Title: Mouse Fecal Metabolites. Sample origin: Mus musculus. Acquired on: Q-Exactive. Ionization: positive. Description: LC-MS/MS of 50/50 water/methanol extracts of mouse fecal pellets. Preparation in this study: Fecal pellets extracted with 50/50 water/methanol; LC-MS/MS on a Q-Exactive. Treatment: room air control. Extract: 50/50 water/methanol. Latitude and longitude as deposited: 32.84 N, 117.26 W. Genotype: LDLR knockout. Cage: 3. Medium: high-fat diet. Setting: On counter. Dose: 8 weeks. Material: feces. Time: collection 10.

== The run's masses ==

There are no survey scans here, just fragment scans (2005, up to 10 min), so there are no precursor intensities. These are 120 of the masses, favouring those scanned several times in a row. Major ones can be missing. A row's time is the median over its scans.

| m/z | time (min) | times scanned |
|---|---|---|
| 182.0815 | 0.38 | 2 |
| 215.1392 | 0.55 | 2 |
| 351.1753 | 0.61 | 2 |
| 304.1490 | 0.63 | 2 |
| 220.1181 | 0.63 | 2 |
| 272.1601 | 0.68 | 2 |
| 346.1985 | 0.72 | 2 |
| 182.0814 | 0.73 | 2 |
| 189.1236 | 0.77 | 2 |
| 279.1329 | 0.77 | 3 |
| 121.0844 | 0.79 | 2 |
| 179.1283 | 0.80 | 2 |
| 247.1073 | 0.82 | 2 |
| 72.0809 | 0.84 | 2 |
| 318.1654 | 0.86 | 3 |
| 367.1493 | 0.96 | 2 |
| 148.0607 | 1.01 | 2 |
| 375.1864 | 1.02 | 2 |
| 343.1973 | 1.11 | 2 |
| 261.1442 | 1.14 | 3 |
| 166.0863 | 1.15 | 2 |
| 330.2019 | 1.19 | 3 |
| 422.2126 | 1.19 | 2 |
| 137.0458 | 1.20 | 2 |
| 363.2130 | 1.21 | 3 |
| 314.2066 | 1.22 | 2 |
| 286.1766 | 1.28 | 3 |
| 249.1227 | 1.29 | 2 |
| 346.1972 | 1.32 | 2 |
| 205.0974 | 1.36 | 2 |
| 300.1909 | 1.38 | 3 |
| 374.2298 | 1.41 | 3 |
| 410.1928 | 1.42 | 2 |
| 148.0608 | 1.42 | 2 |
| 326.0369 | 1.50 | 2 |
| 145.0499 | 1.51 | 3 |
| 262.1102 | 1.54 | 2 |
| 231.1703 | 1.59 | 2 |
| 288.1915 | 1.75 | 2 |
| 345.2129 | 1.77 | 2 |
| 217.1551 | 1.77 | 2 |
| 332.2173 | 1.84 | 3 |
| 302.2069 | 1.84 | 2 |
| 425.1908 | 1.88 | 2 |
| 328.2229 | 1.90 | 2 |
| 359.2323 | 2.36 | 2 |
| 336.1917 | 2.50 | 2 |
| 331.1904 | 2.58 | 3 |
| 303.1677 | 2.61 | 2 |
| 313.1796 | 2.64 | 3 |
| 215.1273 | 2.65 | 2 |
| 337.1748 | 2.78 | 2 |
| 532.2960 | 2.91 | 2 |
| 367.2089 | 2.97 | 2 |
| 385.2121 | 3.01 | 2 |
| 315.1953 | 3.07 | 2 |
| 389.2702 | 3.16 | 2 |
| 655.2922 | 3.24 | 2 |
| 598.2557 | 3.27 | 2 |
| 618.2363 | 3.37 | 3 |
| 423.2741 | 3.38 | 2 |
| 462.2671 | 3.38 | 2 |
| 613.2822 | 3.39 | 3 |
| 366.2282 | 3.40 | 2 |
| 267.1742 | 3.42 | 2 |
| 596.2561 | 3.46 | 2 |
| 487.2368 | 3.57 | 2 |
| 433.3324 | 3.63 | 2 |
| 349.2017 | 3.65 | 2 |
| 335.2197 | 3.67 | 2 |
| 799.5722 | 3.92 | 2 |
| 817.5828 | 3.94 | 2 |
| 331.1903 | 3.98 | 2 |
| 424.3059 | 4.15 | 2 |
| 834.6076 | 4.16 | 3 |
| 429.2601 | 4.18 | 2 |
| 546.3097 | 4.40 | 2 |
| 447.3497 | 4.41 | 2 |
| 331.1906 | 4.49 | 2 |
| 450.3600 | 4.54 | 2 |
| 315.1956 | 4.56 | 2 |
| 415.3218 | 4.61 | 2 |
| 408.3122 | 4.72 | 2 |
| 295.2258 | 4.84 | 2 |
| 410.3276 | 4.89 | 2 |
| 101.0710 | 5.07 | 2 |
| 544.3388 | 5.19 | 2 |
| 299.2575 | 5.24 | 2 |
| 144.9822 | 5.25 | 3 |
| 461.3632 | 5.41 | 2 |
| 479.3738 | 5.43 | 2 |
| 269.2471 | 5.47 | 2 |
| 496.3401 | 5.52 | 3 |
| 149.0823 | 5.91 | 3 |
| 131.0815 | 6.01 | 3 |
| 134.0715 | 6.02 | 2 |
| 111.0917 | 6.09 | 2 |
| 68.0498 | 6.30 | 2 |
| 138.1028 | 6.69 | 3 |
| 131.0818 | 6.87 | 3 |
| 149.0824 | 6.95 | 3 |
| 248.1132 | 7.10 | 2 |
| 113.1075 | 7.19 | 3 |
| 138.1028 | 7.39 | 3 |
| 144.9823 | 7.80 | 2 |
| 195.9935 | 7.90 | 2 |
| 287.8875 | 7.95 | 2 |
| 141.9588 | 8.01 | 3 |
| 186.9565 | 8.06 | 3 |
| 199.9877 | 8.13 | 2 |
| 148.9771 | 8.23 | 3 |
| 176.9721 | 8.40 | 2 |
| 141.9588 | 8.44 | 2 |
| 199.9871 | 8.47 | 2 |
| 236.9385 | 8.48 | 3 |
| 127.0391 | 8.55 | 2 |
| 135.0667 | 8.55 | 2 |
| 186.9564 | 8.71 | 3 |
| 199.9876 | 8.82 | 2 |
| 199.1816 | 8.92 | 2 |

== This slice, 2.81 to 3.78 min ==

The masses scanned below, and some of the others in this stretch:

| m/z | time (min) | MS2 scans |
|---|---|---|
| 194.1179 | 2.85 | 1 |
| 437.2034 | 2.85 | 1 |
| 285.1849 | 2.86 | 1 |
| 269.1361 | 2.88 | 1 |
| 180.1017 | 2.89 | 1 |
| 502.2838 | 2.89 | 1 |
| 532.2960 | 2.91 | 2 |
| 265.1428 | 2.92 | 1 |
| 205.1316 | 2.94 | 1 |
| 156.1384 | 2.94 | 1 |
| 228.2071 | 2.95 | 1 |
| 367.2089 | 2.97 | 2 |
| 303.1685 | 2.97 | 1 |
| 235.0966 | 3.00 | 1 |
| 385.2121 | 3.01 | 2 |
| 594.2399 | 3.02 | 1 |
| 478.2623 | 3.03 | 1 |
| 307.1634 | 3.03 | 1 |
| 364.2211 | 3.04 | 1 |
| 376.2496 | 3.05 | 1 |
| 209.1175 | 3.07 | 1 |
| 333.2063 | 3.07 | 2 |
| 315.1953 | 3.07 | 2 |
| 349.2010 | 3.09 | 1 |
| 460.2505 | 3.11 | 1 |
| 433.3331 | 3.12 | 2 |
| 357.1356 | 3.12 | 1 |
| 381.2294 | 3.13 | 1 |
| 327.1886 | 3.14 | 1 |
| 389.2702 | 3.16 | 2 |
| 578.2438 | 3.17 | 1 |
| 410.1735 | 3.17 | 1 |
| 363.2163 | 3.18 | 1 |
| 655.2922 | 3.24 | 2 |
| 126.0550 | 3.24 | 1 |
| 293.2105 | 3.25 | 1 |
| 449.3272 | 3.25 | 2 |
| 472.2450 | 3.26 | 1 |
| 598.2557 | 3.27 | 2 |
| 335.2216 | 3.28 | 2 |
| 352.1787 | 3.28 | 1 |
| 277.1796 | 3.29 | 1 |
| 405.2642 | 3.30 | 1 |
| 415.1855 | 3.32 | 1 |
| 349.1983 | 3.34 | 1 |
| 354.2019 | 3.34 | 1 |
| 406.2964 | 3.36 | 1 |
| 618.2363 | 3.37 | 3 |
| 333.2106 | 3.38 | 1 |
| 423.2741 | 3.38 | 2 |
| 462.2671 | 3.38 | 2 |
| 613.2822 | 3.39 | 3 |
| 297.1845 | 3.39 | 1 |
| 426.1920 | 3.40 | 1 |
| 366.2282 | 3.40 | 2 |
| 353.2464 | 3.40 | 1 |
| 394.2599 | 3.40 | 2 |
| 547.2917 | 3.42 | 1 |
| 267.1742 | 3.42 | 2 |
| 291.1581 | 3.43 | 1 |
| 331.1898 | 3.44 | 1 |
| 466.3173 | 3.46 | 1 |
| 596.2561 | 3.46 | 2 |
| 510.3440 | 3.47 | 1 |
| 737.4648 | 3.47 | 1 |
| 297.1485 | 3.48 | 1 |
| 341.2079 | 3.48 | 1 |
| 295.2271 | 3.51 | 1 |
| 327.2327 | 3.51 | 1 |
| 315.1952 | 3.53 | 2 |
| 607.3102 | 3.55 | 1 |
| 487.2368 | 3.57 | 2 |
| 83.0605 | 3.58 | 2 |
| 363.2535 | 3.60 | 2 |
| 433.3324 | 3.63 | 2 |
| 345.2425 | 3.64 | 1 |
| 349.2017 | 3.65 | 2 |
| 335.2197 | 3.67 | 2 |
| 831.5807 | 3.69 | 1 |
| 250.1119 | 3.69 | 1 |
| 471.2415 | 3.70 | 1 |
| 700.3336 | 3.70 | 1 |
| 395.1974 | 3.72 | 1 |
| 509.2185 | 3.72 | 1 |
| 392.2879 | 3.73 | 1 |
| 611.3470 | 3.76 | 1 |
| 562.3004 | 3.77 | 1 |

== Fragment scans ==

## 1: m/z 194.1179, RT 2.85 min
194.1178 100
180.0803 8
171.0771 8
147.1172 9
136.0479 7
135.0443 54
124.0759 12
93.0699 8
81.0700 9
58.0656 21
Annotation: Ion formula C11H16NO2+; adduct and structure open. (p = 0.98).
Ranked candidates for C11H16NO2 [M]+: 0.24 (4-carboxyphenyl)methyl-trimethylazanium, C[N+](C)(C)Cc1ccc(C(=O)O)cc1 | 0.76 other
Annotated peaks: 58.0656 C3H8N+ loss of C8H8O2 | 81.0700 C6H9+ loss of C5H7NO2 | 93.0699 C7H9+ loss of C4H7NO2 | 124.0759 C7H10NO+ loss of C4H6O | 135.0443 C8H7O2+ loss of C3H9N | 194.1178 C11H16NO2+ (precursor)

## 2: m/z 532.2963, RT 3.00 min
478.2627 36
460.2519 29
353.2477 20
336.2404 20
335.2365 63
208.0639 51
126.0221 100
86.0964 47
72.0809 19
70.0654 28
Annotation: Likely formula C26H45NO8S ([M+H]+, ion C26H46NO8S+). (p = 0.92).
Ranked candidates for C26H45NO8S [M+H]+: 0.04 CC(CCC(=O)NCCS(=O)(=O)O)C1CCC2(O)C3C(O)CC4CC(O)CC(O)C4(C)C3CCC12C | 0.03 CC(CCC(=O)NCCS(=O)(=O)O)C1CCC2C3C(O)C(O)C4CC(O)CCC4(C)C3CC(O)C12C (in silico) | 0.03 CC(CCC(=O)NCCS(=O)(=O)O)C1C(O)CC2C3C(O)C(O)C4CC(O)CCC4(C)C3CCC21C (in silico) | 0.90 other
Annotated peaks: 70.0654 C4H8N+ | 72.0809 C4H10N+ | 86.0964 C5H12N+ | 126.0221 C2H8NO3S+ | 208.0639 C7H14NO4S+ | 335.2365 C24H31O+ | 353.2477 C24H33O2+ | 460.2519 C26H38NO4S+ | 478.2627 C26H40NO5S+ loss of 3 H2O

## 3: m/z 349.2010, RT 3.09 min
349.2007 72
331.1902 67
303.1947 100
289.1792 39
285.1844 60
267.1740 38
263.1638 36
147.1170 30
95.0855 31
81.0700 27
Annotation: Ion formula C20H29O5+; adduct and structure open. (p = 1.00).
Annotated peaks: 81.0700 C6H9+ | 95.0855 C7H11+ | 147.1170 C11H15+ | 263.1638 C16H23O3+ loss of C4H6O2 | 267.1740 C19H23O+ | 285.1844 C19H25O2+ loss of CH2O2 + H2O | 289.1792 C18H25O3+ loss of C2H4O2 | 303.1947 C19H27O3+ loss of CH2O2 | 331.1902 C20H27O4+ loss of H2O | 349.2007 C20H29O5+ (precursor)

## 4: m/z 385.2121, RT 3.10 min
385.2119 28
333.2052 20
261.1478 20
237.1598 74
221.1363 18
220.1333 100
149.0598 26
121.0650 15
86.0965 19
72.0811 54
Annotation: Ion formula C22H29N2O4+; adduct and structure open. (p = 0.98).
Annotated peaks: 72.0811 C4H10N+ | 86.0965 C5H12N+ | 121.0650 C8H9O+ | 149.0598 C9H9O2+ | 220.1333 C13H18NO2+ loss of C9H11NO2 | 237.1598 C13H21N2O2+ loss of C9H8O2 | 261.1478 C16H21O3+ loss of C6H8N2O | 385.2119 C22H29N2O4+ (precursor)

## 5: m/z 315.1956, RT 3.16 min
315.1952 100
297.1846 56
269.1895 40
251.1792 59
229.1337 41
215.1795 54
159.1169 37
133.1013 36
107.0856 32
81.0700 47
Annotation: Ion formula C20H27O3+; adduct and structure open. (p = 1.00).
Annotated peaks: 81.0700 C6H9+ | 107.0856 C8H11+ | 133.1013 C10H13+ loss of C10H14O3 | 159.1169 C12H15+ loss of C8H12O3 | 215.1795 C16H23+ loss of C4H4O3 | 251.1792 C19H23+ loss of CH2O2 + H2O | 269.1895 C19H25O+ loss of CH2O2 | 297.1846 C20H25O2+ loss of H2O | 315.1952 C20H27O3+ (precursor)

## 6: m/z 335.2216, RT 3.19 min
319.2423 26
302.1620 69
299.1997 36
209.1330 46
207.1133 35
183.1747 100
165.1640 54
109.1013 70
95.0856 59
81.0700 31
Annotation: Ion formula C20H31O4+; adduct and structure open. (p = 0.98).
Annotated peaks: 81.0700 C6H9+ | 95.0856 C7H11+ | 109.1013 C8H13+ | 165.1640 C12H21+ loss of C8H10O4 | 183.1747 C12H23O+ loss of C8H8O3 | 299.1997 C20H27O2+ loss of 2 H2O

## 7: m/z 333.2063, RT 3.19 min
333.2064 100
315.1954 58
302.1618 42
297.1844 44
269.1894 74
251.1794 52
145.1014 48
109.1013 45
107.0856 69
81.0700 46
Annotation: Ion formula C20H29O4+; adduct and structure open. (p = 1.00).
Annotated peaks: 81.0700 C6H9+ | 107.0856 C8H11+ | 109.1013 C8H13+ | 145.1014 C11H13+ loss of C9H16O4 | 251.1794 C19H23+ | 269.1894 C19H25O+ loss of CH2O2 + H2O | 297.1844 C20H25O2+ loss of 2 H2O | 315.1954 C20H27O3+ loss of H2O | 333.2064 C20H29O4+ (precursor)

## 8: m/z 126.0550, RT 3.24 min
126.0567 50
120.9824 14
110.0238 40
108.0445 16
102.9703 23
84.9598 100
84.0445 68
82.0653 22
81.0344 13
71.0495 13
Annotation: Best ion formula, uncertain: C6H8NO2+. (p = 0.78).
Annotated peaks: 71.0495 C4H7O+ loss of C2HNO | 81.0344 C5H5O+ loss of CH3NO | 82.0653 C5H8N+ loss of CO2 | 84.0445 C4H6NO+ loss of C2H2O | 108.0445 C6H6NO+ loss of H2O | 110.0238 C5H4NO2+ loss of CH4

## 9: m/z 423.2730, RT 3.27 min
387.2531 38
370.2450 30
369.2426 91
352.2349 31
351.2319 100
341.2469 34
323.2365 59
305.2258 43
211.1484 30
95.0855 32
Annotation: Losses from the precursor: 2 H2O to 387.2531, 3 H2O to 369.2426. By mass alone: 95.0855 C7H11+.

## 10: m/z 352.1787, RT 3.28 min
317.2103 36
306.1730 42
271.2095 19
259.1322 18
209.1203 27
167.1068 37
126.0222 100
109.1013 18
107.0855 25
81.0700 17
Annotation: Likely formula C15H29NO6S ([M+H]+, ion C15H30NO6S+). (p = 0.80).
Ranked candidates for C15H29NO6S [M+H]+: 0.16 O=C(O)CCCCCCCCCCCC(=O)NCCS(=O)(=O)O (in silico) | 0.84 other
Annotated peaks: 81.0700 C6H9+ | 107.0855 C8H11+ | 109.1013 C8H13+ | 126.0222 C2H8NO3S+ | 167.1068 C10H15O2+ | 209.1203 C9H21O3S+ loss of C6H9NO3 | 306.1730 C14H28NO4S+ loss of CH2O2

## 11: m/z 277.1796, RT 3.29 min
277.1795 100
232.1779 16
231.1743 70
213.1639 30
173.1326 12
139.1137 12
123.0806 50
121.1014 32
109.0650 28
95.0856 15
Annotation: Tentatively 13-Keto-8(14)-Podocarpen-18-oic acid, CC1(C(=O)O)CCCC2(C)C3CCC(=O)C=C3CCC12 (C17H24O3, [M+H]+). (p = 0.61).
Ranked candidates for C17H24O3 [M+H]+: 0.61 13-Keto-8(14)-Podocarpen-18-oic acid, CC1(C(=O)O)CCCC2(C)C3CCC(=O)C=C3CCC12 | 0.04 CC1(C(=O)O)CCC2C(CCC3=CC(=O)CCC32C)C1 | 0.03 CC(C)=C1CC(C)(C(=O)O)C23CCCC12CC(=O)CC3 | 0.32 other
Annotated peaks: 95.0856 C7H11+ loss of C10H14O3 | 109.0650 C7H9O+ loss of C10H16O2 | 121.1014 C9H13+ loss of C8H12O3 | 123.0806 C8H11O+ loss of C9H14O2 | 173.1326 C13H17+ loss of C4H8O3 | 213.1639 C16H21+ loss of CH2O2 + H2O | 231.1743 C16H23O+ loss of CH2O2 | 277.1795 C17H25O3+ (precursor)

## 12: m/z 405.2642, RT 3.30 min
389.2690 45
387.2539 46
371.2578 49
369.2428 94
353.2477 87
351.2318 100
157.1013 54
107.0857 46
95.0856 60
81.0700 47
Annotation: Losses from the precursor: H2O to 387.2539, 2 H2O to 369.2428, 3 H2O to 351.2318. By mass alone: 157.1013 C12H13+, 107.0857 C8H11+, 95.0856 C7H11+, 81.0700 C6H9+.

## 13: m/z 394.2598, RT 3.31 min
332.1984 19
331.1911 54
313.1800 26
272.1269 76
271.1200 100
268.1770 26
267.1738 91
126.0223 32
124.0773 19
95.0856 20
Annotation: Ion formula C22H36NO5+; adduct and structure open. A better scan would help confirm this.

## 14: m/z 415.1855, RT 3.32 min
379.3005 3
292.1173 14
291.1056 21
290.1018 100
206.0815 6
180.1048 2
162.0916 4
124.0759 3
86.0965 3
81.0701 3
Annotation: Best ion formula, uncertain: C22H27N2O6+. (p = 0.50).
Annotated peaks: 206.0815 C11H12NO3+ | 290.1018 C15H16NO5+ loss of C7H11NO | 292.1173 C15H18NO5+ loss of C7H9NO

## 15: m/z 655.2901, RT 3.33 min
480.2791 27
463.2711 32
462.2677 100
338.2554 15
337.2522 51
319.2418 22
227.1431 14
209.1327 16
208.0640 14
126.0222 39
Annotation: Likely formula C28H47NO11S2 ([M+NH4]+, ion C28H51N2O11S2+). (p = 0.75).
Annotated peaks: 126.0222 C2H8NO3S+ | 208.0640 C7H14NO4S+ | 227.1431 C16H19O+

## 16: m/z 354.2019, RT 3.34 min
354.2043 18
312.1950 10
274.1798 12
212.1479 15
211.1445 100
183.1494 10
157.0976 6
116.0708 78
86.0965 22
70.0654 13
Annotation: Likely formula C17H27N3O5 ([M+H]+, ion C17H28N3O5+). (p = 0.73).
Annotated peaks: 70.0654 C4H8N+ | 86.0965 C5H12N+ | 116.0708 C5H10NO2+ | 157.0976 C7H13N2O2+ loss of C10H15NO3 | 183.1494 C10H19N2O+ loss of C7H9NO4 | 211.1445 C11H19N2O2+ loss of C6H9NO3 | 354.2043 C17H28N3O5+ (precursor)

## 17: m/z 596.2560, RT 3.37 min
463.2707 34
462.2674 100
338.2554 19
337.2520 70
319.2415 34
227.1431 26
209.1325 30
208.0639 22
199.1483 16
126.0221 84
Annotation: [M+H]+ of C26H45NO10S2; a weak lead is 3-Sulfocholyltaurine, CC(CCC(=O)NCCS(=O)(=O)O)C1CCC2C3C(O)CC4CC(OS(=O)(=O)O)CCC4(C)C3CC(O)C12C or something close to it. (p = 0.52). Class: Steroids and steroid derivatives.
Ranked candidates for C26H45NO10S2 [M+H]+: 0.40 3-Sulfocholyltaurine, CC(CCC(=O)NCCS(=O)(=O)O)C1CCC2C3C(O)CC4CC(OS(=O)(=O)O)CCC4(C)C3CC(O)C12C | 0.13 CC(CCC(=O)NCCS(=O)(=O)O)C1CCC2C3C(OS(=O)(=O)O)CC4CC(O)CCC4(C)C3CC(O)C12C | 0.06 CC(CCC(=O)NCCS(=O)(=O)O)C1CCC2C3C(OS(=O)(=O)O)C(O)C4CC(O)CCC4(C)C3CCC12C | 0.41 other
Annotated peaks: 126.0221 C2H8NO3S+ | 199.1483 C15H19+ | 208.0639 C7H14NO4S+ | 209.1325 C16H17+ | 227.1431 C16H19O+ | 319.2415 C24H31+ | 337.2520 C24H33O+ | 462.2674 C22H40NO9+ loss of C4H6OS2

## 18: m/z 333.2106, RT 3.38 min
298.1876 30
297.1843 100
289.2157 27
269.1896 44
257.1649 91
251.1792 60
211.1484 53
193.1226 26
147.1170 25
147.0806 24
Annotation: By mass alone: 147.1170 C11H15+.

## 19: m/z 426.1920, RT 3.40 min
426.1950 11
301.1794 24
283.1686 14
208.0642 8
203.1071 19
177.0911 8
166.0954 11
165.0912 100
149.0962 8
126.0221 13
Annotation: Likely formula C21H31NO6S ([M+H]+, ion C21H32NO6S+). (p = 0.83).
Annotated peaks: 126.0221 C2H8NO3S+ | 149.0962 C10H13O+ | 165.0912 C10H13O2+ | 177.0911 C11H13O2+ | 203.1071 C13H15O2+ | 208.0642 C7H14NO4S+ | 283.1686 C19H23O2+ | 301.1794 C19H25O3+ loss of C2H7NO3S | 426.1950 C21H32NO6S+ (precursor)

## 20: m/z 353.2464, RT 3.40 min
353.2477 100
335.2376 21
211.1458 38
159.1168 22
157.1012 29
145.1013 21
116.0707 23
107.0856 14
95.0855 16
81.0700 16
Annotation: Losses from the precursor: H2O to 335.2376. By mass alone: 159.1168 C12H15+, 157.1012 C12H13+, 145.1013 C11H13+, 116.0707 C5H10NO2+, 107.0856 C8H11+, 95.0855 C7H11+, 81.0700 C6H9+.

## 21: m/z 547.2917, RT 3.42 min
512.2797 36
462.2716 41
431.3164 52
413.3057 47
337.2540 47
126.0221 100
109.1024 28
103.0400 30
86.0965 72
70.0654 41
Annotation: By mass alone: 103.0400 C4H7O3+, 86.0965 C5H12N+, 70.0654 C4H8N+. Often a marker: 86.0965 (leucine or isoleucine immonium), 70.0654 (proline immonium); isomers are possible.

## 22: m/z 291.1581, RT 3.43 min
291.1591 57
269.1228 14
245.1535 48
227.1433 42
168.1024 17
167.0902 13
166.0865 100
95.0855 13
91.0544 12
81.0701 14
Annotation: Likely formula C17H22O4 ([M+H]+, ion C17H23O4+).

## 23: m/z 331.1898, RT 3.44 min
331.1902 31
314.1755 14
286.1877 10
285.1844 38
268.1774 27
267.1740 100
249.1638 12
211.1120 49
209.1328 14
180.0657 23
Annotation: [M+H]+ of C20H26O4; a weak lead is 15-Hydroxy-7-oxodehydroabietic acid, CC(C)(O)c1ccc2c(c1)C(=O)CC1C(C)(C(=O)O)CCCC21C or something close to it. (p = 0.67). Class: Prenol lipids.
Ranked candidates for C20H26O4 [M+H]+: 0.24 15-Hydroxy-7-oxodehydroabietic acid, CC(C)(O)c1ccc2c(c1)C(=O)CC1C(C)(C(=O)O)CCCC21C | 0.12 C=C(CO)c1ccc2c(c1)C(O)CC1C(C)(C(=O)O)CCCC21C | 0.64 other
Annotated peaks: 209.1328 C16H17+ loss of C4H10O4 | 211.1120 C15H15O+ loss of C5H12O3 | 249.1638 C19H21+ | 267.1740 C19H23O+ loss of CH2O2 + H2O | 285.1844 C19H25O2+ loss of CH2O2 | 331.1902 C20H27O4+ (precursor)

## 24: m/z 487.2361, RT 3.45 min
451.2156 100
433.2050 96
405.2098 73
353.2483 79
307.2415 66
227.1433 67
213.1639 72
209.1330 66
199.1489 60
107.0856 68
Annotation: Losses from the precursor: 2 H2O to 451.2156, 3 H2O to 433.2050. By mass alone: 107.0856 C8H11+.

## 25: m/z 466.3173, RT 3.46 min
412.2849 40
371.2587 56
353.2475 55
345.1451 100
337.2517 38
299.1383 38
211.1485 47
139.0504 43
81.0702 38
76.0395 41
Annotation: Best ion formula, uncertain: C26H44NO6+. A better scan would help confirm this. (p = 0.78).
Annotated peaks: 81.0702 C6H9+ | 211.1485 C16H19+ | 299.1383 C14H21NO6+• | 337.2517 C24H33O+ | 353.2475 C24H33O2+ | 371.2587 C24H35O3+ | 412.2849 C26H38NO3+ loss of 3 H2O

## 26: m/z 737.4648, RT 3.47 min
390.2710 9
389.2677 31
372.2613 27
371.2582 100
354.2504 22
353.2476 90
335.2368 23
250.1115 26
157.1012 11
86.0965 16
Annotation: By mass alone: 157.1012 C12H13+, 86.0965 C5H12N+. Often a marker: 86.0965 (leucine or isoleucine immonium); isomers are possible.

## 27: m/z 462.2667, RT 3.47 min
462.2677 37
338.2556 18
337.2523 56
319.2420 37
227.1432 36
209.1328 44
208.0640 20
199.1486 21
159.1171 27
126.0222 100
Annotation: Best ion formula, uncertain: C26H40NO4S+. (p = 0.64).
Annotated peaks: 126.0222 C2H8NO3S+ | 159.1171 C12H15+ | 199.1486 C15H19+ | 208.0640 C7H14NO4S+ | 209.1328 C16H17+ | 227.1432 C16H19O+ | 319.2420 C24H31+ | 337.2523 C24H33O+ loss of C2H7NO3S | 462.2677 C26H40NO4S+ (precursor)

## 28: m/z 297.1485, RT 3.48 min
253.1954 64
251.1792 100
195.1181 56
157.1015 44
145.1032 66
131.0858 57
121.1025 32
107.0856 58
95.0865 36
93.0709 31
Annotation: By mass alone: 157.1015 C12H13+, 131.0858 C10H11+, 107.0856 C8H11+, 95.0865 C7H11+, 93.0709 C7H9+.

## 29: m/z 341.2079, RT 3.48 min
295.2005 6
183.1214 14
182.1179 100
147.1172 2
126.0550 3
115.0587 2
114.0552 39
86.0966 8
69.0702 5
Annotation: Likely formula C17H28N2O5 ([M+H]+, ion C17H29N2O5+). A better scan would help confirm this. (p = 0.84).
Annotated peaks: 69.0702 C5H9+ | 86.0966 C5H12N+ | 114.0552 C5H8NO2+ | 182.1179 C10H16NO2+ loss of C7H13NO3 | 295.2005 C16H27N2O3+ loss of CH2O2

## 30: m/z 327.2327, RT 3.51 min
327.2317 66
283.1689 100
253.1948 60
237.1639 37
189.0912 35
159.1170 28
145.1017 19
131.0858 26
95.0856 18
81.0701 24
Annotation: Best ion formula, uncertain: C22H31O2+. (p = 0.70).
Annotated peaks: 81.0701 C6H9+ | 95.0856 C7H11+ | 131.0858 C10H11+ loss of C12H20O2 | 145.1017 C11H13+ loss of C11H18O2 | 159.1170 C12H15+ loss of C10H16O2 | 189.0912 C12H13O2+ loss of C10H18 | 237.1639 C18H21+ loss of C4H10O2 | 253.1948 C19H25+ loss of C3H6O2 | 283.1689 C19H23O2+ loss of C3H8 | 327.2317 C22H31O2+ (precursor)

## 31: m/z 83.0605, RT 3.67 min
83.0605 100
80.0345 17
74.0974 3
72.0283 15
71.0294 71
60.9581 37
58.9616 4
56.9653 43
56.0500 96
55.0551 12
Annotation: Ion formula C4H7N2+; adduct and structure open. A better scan would help confirm this.

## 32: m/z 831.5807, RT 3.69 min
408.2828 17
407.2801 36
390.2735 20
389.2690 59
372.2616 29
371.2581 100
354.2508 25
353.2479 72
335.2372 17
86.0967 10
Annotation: By mass alone: 86.0967 C5H12N+.

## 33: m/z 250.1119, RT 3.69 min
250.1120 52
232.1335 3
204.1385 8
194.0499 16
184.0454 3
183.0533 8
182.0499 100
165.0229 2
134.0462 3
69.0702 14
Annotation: Tentatively N-(3-methylbut-2-enyl)-2-methylsulfanyl-7H-purin-6-amine, CSc1nc(NCC=C(C)C)c2[nH]cnc2n1 (C11H15N5S, [M+H]+). (p = 0.69).
Ranked candidates for C11H15N5S [M+H]+: 0.69 N-(3-methylbut-2-enyl)-2-methylsulfanyl-7H-purin-6-amine, CSc1nc(NCC=C(C)C)c2[nH]cnc2n1 | 0.31 other
Annotated peaks: 69.0702 C5H9+ loss of C6H7N5S | 182.0499 C6H8N5S+ loss of C5H8 | 194.0499 C7H8N5S+ loss of C4H8 | 250.1120 C11H16N5S+ (precursor)

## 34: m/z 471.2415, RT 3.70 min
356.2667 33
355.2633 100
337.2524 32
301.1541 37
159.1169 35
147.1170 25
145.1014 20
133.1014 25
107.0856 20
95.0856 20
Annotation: Best ion formula, uncertain: C24H39O7S+. (p = 0.74). Class: Steroids and steroid derivatives.
Annotated peaks: 95.0856 C7H11+ | 107.0856 C8H11+ | 133.1014 C10H13+ | 145.1014 C11H13+ | 147.1170 C11H15+ | 159.1169 C12H15+

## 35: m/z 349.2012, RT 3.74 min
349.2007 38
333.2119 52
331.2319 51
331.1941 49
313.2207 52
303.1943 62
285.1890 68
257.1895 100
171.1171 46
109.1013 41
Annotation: Likely formula C20H28O5 ([M+H]+, ion C20H29O5+). (p = 0.80).
Annotated peaks: 109.1013 C8H13+ | 171.1171 C13H15+ loss of C7H14O5 | 257.1895 C18H25O+ loss of C2H4O4 | 303.1943 C19H27O3+ loss of CH2O2 | 349.2007 C20H29O5+ (precursor)

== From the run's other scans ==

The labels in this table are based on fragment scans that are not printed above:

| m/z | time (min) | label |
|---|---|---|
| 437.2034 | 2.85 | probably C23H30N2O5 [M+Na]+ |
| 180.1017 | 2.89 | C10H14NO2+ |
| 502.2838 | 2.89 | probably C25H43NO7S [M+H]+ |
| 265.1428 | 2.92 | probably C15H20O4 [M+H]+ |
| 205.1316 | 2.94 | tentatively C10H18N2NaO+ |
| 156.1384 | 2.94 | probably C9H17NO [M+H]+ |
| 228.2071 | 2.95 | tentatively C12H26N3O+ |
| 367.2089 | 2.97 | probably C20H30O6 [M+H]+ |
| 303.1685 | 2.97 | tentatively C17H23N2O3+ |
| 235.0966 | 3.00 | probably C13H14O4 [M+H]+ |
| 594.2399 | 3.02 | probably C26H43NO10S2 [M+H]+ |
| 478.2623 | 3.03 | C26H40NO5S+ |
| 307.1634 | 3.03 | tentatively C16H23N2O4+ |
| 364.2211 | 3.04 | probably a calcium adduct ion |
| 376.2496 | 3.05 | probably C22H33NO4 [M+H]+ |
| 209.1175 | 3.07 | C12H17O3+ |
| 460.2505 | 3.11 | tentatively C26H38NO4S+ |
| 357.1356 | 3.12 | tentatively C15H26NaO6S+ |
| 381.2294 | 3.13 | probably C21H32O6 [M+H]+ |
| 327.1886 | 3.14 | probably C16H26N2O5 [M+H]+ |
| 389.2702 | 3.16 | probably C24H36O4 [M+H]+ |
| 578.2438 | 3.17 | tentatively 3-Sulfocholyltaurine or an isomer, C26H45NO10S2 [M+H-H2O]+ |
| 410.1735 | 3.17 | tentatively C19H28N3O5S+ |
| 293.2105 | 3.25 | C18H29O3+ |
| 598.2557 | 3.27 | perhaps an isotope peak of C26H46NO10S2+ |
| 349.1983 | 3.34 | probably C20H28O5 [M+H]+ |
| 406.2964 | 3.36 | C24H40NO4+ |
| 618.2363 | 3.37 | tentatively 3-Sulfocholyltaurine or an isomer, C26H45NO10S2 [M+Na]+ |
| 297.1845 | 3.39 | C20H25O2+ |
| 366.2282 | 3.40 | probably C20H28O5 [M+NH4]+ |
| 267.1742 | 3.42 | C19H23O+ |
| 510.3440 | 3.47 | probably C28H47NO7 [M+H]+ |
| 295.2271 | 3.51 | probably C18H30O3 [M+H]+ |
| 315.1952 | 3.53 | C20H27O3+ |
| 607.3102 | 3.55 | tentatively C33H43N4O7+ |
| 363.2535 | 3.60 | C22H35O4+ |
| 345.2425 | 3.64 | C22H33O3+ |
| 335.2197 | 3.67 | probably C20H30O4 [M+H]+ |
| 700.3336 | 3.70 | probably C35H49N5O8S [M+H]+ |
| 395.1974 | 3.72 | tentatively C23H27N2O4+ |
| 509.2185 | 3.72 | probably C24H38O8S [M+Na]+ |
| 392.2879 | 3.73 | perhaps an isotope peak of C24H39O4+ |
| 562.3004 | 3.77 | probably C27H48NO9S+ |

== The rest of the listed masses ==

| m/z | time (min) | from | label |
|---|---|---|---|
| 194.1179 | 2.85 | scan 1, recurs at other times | C11H16NO2+ (perhaps background, or a peak's tail) |
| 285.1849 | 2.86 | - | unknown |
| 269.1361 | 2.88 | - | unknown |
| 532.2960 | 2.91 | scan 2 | probably C26H45NO8S [M+H]+ |
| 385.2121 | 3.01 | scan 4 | C22H29N2O4+ |
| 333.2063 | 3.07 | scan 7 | C20H29O4+ |
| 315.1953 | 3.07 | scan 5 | C20H27O3+ |
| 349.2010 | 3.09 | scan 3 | C20H29O5+ |
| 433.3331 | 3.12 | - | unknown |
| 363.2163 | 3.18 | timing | probably [M+H-H2O]+ of the molecule that gives 381.2294 (C21H32O6) |
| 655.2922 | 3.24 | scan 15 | probably C28H47NO11S2 [M+NH4]+ |
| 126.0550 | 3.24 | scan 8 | tentatively C6H8NO2+ |
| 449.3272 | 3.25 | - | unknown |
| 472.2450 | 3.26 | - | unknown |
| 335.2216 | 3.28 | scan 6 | C20H31O4+ |
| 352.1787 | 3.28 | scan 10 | probably C15H29NO6S [M+H]+ |
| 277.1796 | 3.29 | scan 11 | tentatively 13-Keto-8(14)-Podocarpen-18-oic acid, C17H24O3 [M+H]+ |
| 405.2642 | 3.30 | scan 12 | unknown |
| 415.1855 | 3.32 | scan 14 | tentatively C22H27N2O6+ |
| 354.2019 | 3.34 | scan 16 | probably C17H27N3O5 [M+H]+ |
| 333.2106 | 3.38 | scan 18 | unknown |
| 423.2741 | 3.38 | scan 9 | unknown |
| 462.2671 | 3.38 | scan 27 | tentatively C26H40NO4S+ |
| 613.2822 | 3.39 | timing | probably [M+NH4]+ of the molecule that gives 596.2561 (tentatively 3-Sulfocholyltaurine or an isomer) |
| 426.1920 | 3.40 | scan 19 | probably C21H31NO6S [M+H]+ |
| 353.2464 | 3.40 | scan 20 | unknown |
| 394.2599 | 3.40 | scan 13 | probably C22H36NO5+ |
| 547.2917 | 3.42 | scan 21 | unknown |
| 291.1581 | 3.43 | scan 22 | probably C17H22O4 [M+H]+ |
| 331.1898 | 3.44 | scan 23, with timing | tentatively 15-Hydroxy-7-oxodehydroabietic acid or an isomer, C20H26O4 [M+H]+, though it may just be [M+H-H2O]+ of the molecule that gives 366.2282 (C20H28O5) |
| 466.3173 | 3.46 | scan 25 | tentatively C26H44NO6+ |
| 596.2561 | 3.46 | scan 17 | tentatively 3-Sulfocholyltaurine or an isomer, C26H45NO10S2 [M+H]+ |
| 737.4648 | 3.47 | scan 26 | unknown |
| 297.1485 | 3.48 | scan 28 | unknown |
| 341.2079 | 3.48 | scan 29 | probably C17H28N2O5 [M+H]+ |
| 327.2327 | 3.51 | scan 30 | tentatively C22H31O2+ |
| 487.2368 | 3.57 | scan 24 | unknown |
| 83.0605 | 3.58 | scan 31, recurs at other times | probably C4H7N2+ (perhaps background, or a peak's tail) |
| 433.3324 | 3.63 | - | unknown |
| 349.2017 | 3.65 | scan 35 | probably C20H28O5 [M+H]+ |
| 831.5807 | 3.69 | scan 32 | unknown |
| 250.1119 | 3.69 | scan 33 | tentatively N-(3-methylbut-2-enyl)-2-methylsulfanyl-7H-purin-6-amine, C11H15N5S [M+H]+ |
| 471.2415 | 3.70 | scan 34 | tentatively C24H39O7S+ |
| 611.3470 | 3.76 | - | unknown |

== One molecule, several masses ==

- At 3.13 min, 2 masses probably come from one molecule, C21H32O6: 381.2294 [M+H]+ and 363.2163 [M+H-H2O]+.
- At 3.46 min, 2 masses probably come from one molecule, tentatively 3-Sulfocholyltaurine or an isomer (C26H45NO10S2): 596.2561 [M+H]+ and 613.2822 [M+NH4]+.